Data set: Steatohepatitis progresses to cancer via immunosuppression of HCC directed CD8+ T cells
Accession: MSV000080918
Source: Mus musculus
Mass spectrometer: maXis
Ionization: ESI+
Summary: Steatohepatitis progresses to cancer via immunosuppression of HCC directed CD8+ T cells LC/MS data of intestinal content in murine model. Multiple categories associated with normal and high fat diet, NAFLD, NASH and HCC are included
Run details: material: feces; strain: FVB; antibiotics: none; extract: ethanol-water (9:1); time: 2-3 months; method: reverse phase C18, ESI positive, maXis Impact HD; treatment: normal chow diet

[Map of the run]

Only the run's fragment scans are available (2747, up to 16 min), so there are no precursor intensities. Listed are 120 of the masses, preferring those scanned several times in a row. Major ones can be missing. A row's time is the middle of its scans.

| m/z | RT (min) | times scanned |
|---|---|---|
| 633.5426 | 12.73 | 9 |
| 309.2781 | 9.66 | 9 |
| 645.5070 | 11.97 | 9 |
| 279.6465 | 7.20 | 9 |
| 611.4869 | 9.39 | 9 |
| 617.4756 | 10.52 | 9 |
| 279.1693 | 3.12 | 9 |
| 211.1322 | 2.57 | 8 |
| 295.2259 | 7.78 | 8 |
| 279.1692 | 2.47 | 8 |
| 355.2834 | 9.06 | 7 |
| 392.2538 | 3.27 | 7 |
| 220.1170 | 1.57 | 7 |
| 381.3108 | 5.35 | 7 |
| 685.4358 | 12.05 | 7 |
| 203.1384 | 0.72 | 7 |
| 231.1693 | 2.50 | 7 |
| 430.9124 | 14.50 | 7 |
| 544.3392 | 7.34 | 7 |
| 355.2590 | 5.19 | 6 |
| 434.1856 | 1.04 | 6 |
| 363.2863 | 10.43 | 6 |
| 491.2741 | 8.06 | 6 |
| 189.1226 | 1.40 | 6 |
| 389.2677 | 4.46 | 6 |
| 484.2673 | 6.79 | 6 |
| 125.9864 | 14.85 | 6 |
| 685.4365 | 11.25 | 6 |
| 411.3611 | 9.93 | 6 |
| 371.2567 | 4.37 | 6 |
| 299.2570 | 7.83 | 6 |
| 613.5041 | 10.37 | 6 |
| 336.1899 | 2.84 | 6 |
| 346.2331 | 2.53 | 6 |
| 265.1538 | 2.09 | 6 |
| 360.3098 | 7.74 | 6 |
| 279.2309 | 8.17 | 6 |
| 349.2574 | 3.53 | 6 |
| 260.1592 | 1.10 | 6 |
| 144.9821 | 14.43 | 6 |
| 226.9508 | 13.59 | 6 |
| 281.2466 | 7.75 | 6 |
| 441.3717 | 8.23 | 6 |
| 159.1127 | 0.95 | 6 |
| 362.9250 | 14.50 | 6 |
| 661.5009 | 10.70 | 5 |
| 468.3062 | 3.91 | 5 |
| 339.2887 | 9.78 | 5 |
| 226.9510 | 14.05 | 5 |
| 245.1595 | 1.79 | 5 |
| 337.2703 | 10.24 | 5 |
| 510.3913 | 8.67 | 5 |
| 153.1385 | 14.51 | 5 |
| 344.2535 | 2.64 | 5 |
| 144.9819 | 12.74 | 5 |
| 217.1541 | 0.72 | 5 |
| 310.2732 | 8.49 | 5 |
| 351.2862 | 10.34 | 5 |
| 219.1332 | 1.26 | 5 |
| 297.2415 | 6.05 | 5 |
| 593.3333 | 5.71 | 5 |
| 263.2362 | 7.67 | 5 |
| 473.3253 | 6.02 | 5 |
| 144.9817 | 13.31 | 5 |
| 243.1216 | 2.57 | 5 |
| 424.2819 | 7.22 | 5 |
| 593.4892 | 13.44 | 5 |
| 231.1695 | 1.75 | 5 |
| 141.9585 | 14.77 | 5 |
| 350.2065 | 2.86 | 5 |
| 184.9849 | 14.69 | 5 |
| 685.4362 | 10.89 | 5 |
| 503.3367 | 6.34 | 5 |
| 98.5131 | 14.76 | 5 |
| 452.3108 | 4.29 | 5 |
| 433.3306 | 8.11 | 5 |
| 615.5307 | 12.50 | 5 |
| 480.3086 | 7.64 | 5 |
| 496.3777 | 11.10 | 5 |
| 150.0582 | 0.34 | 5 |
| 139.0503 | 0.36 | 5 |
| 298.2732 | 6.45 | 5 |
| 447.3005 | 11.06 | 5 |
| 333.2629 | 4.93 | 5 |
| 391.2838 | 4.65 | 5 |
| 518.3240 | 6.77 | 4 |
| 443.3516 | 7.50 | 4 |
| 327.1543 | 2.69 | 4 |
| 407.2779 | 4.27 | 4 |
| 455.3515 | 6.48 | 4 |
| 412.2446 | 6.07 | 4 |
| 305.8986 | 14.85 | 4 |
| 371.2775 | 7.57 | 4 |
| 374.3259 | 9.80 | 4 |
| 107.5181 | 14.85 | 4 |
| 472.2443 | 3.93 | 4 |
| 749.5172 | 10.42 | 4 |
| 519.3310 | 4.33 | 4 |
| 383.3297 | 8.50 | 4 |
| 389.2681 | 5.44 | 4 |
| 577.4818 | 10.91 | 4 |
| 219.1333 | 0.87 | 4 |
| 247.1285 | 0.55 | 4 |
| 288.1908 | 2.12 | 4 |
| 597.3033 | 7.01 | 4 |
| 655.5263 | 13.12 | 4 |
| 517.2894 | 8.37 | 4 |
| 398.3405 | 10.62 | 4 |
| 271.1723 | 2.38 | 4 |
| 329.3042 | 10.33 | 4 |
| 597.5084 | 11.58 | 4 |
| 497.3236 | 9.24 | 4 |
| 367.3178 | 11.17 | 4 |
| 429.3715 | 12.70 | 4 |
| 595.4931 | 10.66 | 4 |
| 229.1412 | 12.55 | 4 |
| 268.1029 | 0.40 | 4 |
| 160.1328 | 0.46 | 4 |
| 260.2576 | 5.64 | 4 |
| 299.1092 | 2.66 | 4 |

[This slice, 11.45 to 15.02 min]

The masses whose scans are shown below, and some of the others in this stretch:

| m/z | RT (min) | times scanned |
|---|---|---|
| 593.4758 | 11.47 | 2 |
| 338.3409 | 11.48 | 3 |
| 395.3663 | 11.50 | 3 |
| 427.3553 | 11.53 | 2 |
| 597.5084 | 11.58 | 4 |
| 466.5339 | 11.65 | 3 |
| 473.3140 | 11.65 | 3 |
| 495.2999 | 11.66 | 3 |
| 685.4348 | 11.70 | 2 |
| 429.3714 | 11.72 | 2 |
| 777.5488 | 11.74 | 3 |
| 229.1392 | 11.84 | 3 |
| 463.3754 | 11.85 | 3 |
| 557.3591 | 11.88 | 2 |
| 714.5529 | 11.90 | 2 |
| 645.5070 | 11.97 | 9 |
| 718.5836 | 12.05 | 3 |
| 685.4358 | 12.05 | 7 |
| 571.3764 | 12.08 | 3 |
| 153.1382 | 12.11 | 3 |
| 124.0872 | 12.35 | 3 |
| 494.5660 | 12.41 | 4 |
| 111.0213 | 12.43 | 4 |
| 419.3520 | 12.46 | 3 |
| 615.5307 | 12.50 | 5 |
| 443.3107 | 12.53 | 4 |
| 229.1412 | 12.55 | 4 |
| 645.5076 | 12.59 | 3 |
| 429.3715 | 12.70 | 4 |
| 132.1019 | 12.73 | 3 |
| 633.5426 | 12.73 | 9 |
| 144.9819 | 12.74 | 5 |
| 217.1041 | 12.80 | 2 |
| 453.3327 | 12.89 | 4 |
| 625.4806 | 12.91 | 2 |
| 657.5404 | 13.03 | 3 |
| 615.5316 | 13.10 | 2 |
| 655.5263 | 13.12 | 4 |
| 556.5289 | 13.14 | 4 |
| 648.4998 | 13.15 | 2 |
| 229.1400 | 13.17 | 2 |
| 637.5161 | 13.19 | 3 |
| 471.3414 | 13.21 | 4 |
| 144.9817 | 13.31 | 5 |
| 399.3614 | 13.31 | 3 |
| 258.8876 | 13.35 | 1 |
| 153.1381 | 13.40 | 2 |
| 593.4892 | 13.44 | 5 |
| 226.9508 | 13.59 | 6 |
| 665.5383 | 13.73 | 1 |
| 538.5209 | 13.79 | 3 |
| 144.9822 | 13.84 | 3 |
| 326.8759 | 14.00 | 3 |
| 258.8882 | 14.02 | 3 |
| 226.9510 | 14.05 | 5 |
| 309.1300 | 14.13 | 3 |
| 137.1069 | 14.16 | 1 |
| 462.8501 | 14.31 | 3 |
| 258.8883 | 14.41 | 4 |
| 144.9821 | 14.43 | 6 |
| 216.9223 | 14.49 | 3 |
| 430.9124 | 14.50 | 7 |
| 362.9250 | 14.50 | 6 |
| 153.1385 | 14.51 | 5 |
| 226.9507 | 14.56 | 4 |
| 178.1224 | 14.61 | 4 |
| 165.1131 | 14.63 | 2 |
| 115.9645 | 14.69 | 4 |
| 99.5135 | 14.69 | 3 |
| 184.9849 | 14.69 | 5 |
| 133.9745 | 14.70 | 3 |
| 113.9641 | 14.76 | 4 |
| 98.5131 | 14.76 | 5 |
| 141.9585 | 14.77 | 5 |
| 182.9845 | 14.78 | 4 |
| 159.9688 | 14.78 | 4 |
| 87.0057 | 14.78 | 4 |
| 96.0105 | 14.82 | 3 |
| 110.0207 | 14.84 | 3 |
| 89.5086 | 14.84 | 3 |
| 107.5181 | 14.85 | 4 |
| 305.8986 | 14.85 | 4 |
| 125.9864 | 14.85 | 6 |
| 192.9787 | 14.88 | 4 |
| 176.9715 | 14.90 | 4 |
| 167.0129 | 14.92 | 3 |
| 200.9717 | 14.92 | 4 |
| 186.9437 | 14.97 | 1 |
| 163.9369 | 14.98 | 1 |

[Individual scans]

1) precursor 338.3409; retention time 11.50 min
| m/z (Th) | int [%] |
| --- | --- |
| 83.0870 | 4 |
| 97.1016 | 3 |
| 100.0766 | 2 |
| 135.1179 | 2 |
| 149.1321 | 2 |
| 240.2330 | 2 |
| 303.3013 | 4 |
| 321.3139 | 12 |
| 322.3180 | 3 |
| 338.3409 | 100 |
A weak lead: FA 22:1 amide, C22H43NO, [M+H]+. Estimated probability 0.50.

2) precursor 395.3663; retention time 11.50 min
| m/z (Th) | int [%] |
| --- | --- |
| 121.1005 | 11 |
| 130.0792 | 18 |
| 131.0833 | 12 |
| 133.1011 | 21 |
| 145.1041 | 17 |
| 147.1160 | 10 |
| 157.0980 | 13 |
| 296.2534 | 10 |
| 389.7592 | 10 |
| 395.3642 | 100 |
Small ions: 133.1011 C10H13+, 121.1005 C9H13+.

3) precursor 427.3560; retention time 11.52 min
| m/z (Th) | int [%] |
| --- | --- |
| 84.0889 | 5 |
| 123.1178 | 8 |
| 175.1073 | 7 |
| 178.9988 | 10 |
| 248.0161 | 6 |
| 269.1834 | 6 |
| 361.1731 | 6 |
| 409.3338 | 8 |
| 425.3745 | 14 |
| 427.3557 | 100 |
Ion formula C29H47O2+; adduct and structure open. This scan alone may not settle the call.

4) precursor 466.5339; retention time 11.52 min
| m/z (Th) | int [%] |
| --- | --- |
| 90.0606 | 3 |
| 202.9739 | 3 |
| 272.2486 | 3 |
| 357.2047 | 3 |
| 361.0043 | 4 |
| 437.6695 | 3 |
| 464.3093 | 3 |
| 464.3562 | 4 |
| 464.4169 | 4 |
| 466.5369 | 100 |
Ion formula probably C32H68N+.

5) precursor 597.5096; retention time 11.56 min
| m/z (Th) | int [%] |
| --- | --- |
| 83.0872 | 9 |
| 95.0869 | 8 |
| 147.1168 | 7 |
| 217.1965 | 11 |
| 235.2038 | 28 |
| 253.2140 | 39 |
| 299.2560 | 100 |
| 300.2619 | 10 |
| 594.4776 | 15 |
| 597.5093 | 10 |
Ion formula probably C36H69O6+. This scan alone may not settle the call.

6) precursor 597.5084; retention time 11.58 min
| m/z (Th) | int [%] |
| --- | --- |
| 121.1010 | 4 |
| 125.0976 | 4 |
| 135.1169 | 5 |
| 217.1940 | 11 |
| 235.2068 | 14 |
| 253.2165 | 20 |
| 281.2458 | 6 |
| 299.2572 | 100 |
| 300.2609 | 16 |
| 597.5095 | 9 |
Peaks explained: 299.2572 C18H35O3+, 253.2165 C16H29O2+, 217.1940 C16H25+, 135.1169 C10H15+. Ion formula probably C36H69O6+. Estimated probability 0.81.

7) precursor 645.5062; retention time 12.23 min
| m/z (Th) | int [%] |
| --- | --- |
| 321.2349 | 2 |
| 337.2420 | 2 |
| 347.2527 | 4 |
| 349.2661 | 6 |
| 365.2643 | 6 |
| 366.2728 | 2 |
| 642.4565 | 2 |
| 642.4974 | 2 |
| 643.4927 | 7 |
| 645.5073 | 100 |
Ion formula probably C40H69O6+. This scan alone may not settle the call.

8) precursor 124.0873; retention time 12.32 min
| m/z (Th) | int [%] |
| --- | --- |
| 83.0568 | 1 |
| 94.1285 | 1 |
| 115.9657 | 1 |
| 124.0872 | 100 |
Ion formula probably C6H10N3+. This scan alone may not settle the call.

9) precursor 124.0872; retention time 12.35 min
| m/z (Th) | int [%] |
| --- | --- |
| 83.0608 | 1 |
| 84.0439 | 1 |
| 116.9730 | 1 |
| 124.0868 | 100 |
Ion formula probably C6H10N3+.

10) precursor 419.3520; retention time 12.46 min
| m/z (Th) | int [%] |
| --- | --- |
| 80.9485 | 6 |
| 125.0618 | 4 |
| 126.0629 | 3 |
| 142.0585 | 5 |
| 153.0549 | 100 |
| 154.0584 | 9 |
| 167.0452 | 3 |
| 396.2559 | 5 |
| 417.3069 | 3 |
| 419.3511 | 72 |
Ion formula probably C27H47O3+. This scan alone may not settle the call. Estimated probability 0.84.

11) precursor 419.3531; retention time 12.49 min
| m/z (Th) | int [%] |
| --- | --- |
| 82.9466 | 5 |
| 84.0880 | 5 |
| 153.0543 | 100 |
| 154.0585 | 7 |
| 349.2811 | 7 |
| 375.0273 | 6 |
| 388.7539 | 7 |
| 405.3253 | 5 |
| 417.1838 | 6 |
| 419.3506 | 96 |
Ion formula probably C27H47O3+. This scan alone may not settle the call. Estimated probability 0.84.

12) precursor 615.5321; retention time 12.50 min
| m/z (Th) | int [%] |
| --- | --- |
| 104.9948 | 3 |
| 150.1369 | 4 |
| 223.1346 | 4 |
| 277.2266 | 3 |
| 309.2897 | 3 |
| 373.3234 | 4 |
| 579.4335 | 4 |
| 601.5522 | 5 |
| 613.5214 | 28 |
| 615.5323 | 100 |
Ion formula probably C40H71O4+. This scan alone may not settle the call.

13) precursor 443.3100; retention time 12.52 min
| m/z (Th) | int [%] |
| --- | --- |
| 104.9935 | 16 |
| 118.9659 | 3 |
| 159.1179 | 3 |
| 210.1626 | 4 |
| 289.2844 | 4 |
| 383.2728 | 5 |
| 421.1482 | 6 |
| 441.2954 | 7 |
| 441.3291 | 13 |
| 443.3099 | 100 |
Not annotated.

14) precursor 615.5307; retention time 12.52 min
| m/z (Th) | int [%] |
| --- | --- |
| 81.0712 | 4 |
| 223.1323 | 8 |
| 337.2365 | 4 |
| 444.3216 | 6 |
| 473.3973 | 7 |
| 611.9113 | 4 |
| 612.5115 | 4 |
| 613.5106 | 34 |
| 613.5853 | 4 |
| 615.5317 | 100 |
Ion formula probably C40H71O4+. This scan alone may not settle the call.

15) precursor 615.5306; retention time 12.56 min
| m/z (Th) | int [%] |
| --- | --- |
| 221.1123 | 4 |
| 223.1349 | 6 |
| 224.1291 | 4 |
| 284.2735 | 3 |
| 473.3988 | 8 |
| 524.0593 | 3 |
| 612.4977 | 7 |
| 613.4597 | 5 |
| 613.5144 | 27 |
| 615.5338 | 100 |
Ion formula probably C38H72NaO4+.

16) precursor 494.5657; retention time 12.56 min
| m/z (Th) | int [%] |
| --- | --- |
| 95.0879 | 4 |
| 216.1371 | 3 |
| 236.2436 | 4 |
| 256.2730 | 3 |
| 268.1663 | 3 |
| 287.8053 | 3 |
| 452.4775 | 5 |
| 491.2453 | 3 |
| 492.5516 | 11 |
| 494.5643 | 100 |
Ion formula probably C34H72N+.

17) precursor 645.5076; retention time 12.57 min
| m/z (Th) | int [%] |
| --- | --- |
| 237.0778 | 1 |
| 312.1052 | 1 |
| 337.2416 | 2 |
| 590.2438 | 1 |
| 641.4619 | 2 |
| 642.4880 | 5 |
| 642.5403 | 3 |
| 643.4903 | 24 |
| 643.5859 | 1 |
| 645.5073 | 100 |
Ion formula probably C40H69O6+.

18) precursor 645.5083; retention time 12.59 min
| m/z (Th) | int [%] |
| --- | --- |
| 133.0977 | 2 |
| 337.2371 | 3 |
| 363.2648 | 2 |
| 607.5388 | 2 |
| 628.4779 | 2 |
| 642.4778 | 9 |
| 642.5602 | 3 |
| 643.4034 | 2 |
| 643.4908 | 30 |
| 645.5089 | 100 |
Ion formula probably C40H69O6+. This scan alone may not settle the call.

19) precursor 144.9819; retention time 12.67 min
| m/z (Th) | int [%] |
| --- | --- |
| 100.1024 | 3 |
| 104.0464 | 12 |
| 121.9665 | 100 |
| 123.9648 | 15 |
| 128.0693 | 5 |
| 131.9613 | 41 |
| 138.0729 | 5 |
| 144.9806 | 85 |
Reads as inorganic or metal-containing ion. Estimated probability 0.80.

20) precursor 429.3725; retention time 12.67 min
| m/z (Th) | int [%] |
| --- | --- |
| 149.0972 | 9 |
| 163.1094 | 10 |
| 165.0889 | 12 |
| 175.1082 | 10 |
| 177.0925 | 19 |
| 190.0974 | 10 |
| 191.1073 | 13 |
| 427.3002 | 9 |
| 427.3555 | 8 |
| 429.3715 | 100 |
Ion formula probably C29H49O2+.

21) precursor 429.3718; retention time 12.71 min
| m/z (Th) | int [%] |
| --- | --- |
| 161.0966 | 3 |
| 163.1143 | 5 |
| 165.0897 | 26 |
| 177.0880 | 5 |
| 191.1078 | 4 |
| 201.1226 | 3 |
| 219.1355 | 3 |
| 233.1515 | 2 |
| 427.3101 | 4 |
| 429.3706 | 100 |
Ion formula C29H49O2+; adduct and structure open.

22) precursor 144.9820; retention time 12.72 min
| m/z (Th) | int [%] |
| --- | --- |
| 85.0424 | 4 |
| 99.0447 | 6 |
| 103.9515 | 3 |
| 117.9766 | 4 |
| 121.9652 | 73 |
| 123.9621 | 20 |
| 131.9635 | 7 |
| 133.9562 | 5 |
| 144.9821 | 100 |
Reads as inorganic or metal-containing ion. Estimated probability 0.80.

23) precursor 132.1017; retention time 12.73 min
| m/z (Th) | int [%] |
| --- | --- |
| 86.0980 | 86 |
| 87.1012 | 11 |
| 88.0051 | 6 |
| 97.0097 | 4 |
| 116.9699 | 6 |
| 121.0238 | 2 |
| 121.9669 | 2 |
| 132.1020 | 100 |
Ion formula C6H14NO2+; adduct and structure open. This scan alone may not settle the call.

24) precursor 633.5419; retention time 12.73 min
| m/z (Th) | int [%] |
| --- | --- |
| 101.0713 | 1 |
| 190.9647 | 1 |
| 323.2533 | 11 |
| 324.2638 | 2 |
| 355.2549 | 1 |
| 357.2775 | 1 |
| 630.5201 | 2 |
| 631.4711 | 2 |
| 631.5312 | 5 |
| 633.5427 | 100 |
Small ions: 101.0713 C4H9N2O+.

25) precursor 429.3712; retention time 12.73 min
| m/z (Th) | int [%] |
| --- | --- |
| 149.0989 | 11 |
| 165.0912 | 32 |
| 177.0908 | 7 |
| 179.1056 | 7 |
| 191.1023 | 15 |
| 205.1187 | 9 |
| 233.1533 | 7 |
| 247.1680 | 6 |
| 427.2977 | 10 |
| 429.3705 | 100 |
Ion formula C29H49O2+; adduct and structure open.

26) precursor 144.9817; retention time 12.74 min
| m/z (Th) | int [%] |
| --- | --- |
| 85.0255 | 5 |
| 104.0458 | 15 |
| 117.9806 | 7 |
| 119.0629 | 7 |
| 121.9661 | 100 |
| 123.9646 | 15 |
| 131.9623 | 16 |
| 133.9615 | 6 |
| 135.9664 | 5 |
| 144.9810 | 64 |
Reads as inorganic or metal-containing ion. Estimated probability 0.80.

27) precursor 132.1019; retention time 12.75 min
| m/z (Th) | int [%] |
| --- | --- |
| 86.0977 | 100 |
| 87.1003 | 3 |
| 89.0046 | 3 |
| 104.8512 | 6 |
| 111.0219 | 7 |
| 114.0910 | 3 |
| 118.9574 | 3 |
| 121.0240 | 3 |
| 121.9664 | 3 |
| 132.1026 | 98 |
Ion formula C6H14NO2+; adduct and structure open. This scan alone may not settle the call.

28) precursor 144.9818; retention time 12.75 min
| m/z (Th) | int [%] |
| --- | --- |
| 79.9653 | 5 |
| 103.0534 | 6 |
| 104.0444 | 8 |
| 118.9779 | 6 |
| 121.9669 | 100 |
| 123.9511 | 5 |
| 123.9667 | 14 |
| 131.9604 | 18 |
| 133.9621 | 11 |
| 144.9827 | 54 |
Reads as inorganic or metal-containing ion. Estimated probability 0.80.

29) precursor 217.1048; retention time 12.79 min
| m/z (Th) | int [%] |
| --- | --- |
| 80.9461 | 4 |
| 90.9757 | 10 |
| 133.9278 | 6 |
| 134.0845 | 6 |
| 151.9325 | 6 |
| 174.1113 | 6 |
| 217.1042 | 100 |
Reads as inorganic or metal-containing ion. This scan alone may not settle the call. Estimated probability 0.78.

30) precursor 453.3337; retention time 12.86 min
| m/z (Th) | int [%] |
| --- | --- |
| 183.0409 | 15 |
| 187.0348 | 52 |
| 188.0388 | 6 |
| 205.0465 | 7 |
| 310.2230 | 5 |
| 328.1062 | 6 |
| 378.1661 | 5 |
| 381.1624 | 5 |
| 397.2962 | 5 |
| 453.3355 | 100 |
Ion formula probably C30H45O3+. This scan alone may not settle the call.

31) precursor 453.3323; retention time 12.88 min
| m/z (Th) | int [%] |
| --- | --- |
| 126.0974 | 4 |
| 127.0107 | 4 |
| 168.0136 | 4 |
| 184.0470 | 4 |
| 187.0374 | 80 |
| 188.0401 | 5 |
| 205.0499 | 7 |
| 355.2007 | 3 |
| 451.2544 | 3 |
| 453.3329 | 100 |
Ion formula probably C28H46NaO3+. Another ion of the same compound would help confirm this. Estimated probability 0.79.

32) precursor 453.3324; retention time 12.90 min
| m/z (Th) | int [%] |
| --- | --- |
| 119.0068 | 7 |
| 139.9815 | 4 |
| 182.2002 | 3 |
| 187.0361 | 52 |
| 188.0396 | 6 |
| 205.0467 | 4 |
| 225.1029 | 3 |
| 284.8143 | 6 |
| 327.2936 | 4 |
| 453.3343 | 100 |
Ion formula probably C28H46NaO3+. Another ion of the same compound would help confirm this. Estimated probability 0.80.

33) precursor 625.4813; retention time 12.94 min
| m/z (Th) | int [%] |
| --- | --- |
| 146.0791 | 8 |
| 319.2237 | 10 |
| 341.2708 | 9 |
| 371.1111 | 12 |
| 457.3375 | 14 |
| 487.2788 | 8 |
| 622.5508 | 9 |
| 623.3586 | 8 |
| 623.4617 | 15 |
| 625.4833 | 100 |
Ion formula probably C38H66NaO5+. Another ion of the same compound would help confirm this.

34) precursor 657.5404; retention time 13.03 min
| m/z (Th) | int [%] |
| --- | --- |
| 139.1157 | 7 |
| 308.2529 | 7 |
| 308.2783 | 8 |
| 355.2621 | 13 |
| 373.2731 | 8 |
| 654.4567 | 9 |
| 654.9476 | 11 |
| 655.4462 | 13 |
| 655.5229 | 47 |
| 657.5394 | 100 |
Ion formula probably C40H74NaO5+. This scan alone may not settle the call.

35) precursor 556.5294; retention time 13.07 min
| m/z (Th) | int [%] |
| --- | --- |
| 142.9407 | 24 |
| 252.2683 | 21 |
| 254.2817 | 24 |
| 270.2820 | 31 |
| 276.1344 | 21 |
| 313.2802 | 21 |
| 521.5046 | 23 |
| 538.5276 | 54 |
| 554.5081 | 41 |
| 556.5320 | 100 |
Ion formula probably C34H70NO4+.

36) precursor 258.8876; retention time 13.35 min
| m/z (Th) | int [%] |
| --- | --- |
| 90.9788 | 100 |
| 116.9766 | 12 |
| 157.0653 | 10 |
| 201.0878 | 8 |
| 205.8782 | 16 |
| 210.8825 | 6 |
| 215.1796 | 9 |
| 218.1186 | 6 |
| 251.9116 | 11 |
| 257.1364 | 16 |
Reads as inorganic or metal-containing ion. Estimated probability 0.65.

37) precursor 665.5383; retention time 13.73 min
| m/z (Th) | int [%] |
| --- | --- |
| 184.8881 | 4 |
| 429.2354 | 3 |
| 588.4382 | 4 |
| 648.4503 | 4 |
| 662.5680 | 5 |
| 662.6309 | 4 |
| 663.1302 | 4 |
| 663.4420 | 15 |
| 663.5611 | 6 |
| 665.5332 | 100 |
Unassigned.

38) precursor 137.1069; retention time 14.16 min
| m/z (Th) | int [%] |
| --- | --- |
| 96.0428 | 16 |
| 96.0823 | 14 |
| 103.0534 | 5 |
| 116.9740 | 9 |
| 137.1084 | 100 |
Ion formula probably C8H13N2+.

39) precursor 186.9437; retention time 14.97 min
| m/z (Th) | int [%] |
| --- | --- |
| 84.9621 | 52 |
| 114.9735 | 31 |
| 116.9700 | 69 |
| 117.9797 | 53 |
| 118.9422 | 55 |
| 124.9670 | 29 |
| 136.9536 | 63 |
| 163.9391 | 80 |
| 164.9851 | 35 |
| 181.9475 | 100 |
Reads as inorganic or metal-containing ion. Estimated probability 0.65.

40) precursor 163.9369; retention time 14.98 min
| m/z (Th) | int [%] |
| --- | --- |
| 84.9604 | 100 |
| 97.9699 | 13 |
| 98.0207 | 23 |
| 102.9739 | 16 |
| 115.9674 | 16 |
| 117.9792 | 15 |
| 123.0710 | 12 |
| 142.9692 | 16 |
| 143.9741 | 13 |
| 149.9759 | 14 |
Reads as inorganic or metal-containing ion. Estimated probability 0.65.

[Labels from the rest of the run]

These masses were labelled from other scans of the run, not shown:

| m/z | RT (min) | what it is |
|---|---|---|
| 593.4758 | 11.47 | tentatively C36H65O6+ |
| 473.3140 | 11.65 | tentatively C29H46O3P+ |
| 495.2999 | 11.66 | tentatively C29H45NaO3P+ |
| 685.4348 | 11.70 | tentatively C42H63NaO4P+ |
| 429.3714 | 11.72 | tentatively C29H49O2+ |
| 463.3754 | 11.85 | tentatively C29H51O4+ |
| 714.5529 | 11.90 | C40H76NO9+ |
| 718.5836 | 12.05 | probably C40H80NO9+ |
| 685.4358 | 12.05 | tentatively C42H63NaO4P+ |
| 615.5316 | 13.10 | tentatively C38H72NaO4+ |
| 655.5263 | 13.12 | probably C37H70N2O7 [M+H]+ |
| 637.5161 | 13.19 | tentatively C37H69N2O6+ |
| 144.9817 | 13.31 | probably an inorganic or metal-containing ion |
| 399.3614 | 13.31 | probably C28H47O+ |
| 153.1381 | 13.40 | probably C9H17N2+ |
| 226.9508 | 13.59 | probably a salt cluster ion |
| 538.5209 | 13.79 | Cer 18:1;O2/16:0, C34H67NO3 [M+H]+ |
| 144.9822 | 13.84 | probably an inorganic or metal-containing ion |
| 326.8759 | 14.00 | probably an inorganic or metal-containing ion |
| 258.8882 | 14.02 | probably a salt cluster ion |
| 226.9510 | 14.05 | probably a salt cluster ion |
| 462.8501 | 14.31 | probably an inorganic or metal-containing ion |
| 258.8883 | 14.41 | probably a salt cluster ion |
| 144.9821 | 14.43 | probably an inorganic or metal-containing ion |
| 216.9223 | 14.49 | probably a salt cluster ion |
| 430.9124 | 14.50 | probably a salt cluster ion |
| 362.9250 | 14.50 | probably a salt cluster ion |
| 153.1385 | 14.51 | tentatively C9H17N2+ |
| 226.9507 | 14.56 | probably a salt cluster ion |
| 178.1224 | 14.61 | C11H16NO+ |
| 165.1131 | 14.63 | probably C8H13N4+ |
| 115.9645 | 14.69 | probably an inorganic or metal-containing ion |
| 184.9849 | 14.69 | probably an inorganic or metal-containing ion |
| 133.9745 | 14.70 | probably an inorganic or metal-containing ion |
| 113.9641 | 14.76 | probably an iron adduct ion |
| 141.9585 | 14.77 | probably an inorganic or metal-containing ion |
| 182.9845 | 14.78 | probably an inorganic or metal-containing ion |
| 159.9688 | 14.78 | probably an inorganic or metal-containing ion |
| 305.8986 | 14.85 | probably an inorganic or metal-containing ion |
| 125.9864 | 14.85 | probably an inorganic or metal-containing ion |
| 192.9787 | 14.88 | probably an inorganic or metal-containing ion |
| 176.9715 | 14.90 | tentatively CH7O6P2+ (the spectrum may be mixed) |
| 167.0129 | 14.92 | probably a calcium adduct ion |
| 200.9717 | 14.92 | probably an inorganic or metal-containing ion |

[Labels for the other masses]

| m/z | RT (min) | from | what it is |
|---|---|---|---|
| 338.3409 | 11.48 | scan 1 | tentatively FA 22:1 amide, C22H43NO [M+H]+, usually a lab contaminant |
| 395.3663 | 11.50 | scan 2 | unassigned |
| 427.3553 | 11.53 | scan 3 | probably C29H47O2+ |
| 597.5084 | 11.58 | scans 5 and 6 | tentatively C36H69O6+ |
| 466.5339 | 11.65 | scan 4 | tentatively C32H68N+ |
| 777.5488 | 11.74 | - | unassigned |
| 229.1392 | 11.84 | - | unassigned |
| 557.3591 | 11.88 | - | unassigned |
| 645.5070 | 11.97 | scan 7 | tentatively C40H69O6+ |
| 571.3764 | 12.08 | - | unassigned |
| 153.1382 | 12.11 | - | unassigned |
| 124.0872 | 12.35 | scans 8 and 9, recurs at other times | tentatively C6H10N3+ (perhaps background, or a peak's tail) |
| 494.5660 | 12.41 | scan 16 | tentatively C34H72N+ |
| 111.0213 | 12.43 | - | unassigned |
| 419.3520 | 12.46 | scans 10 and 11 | tentatively C27H47O3+ |
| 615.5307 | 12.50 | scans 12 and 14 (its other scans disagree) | tentatively C40H71O4+ |
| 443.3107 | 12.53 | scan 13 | unassigned |
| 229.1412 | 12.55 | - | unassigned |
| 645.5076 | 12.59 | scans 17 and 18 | tentatively C40H69O6+ |
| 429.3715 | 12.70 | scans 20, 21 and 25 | tentatively C29H49O2+ |
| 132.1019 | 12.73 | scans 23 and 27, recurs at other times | probably C6H14NO2+ (perhaps background, or a peak's tail) |
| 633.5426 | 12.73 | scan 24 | unassigned |
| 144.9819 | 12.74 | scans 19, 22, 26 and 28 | probably an inorganic or metal-containing ion |
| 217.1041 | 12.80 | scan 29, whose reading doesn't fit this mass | unassigned |
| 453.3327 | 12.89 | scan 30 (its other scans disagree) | tentatively C30H45O3+ |
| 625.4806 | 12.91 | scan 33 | tentatively C38H66NaO5+ |
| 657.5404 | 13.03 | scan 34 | tentatively C40H74NaO5+ |
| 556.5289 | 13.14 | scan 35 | tentatively C34H70NO4+ |
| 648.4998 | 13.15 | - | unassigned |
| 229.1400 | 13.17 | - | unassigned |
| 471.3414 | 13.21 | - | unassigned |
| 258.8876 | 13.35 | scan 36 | probably an inorganic or metal-containing ion |
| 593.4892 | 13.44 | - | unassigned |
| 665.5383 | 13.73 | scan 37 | unassigned |
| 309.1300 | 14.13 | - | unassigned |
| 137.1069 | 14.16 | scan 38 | tentatively C8H13N2+ |
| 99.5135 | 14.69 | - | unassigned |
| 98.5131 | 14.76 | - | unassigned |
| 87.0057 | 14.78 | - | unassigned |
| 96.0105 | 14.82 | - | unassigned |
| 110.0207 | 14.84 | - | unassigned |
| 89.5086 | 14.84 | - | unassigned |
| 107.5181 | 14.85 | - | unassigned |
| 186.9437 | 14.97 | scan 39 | probably an inorganic or metal-containing ion |
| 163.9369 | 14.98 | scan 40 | probably an inorganic or metal-containing ion |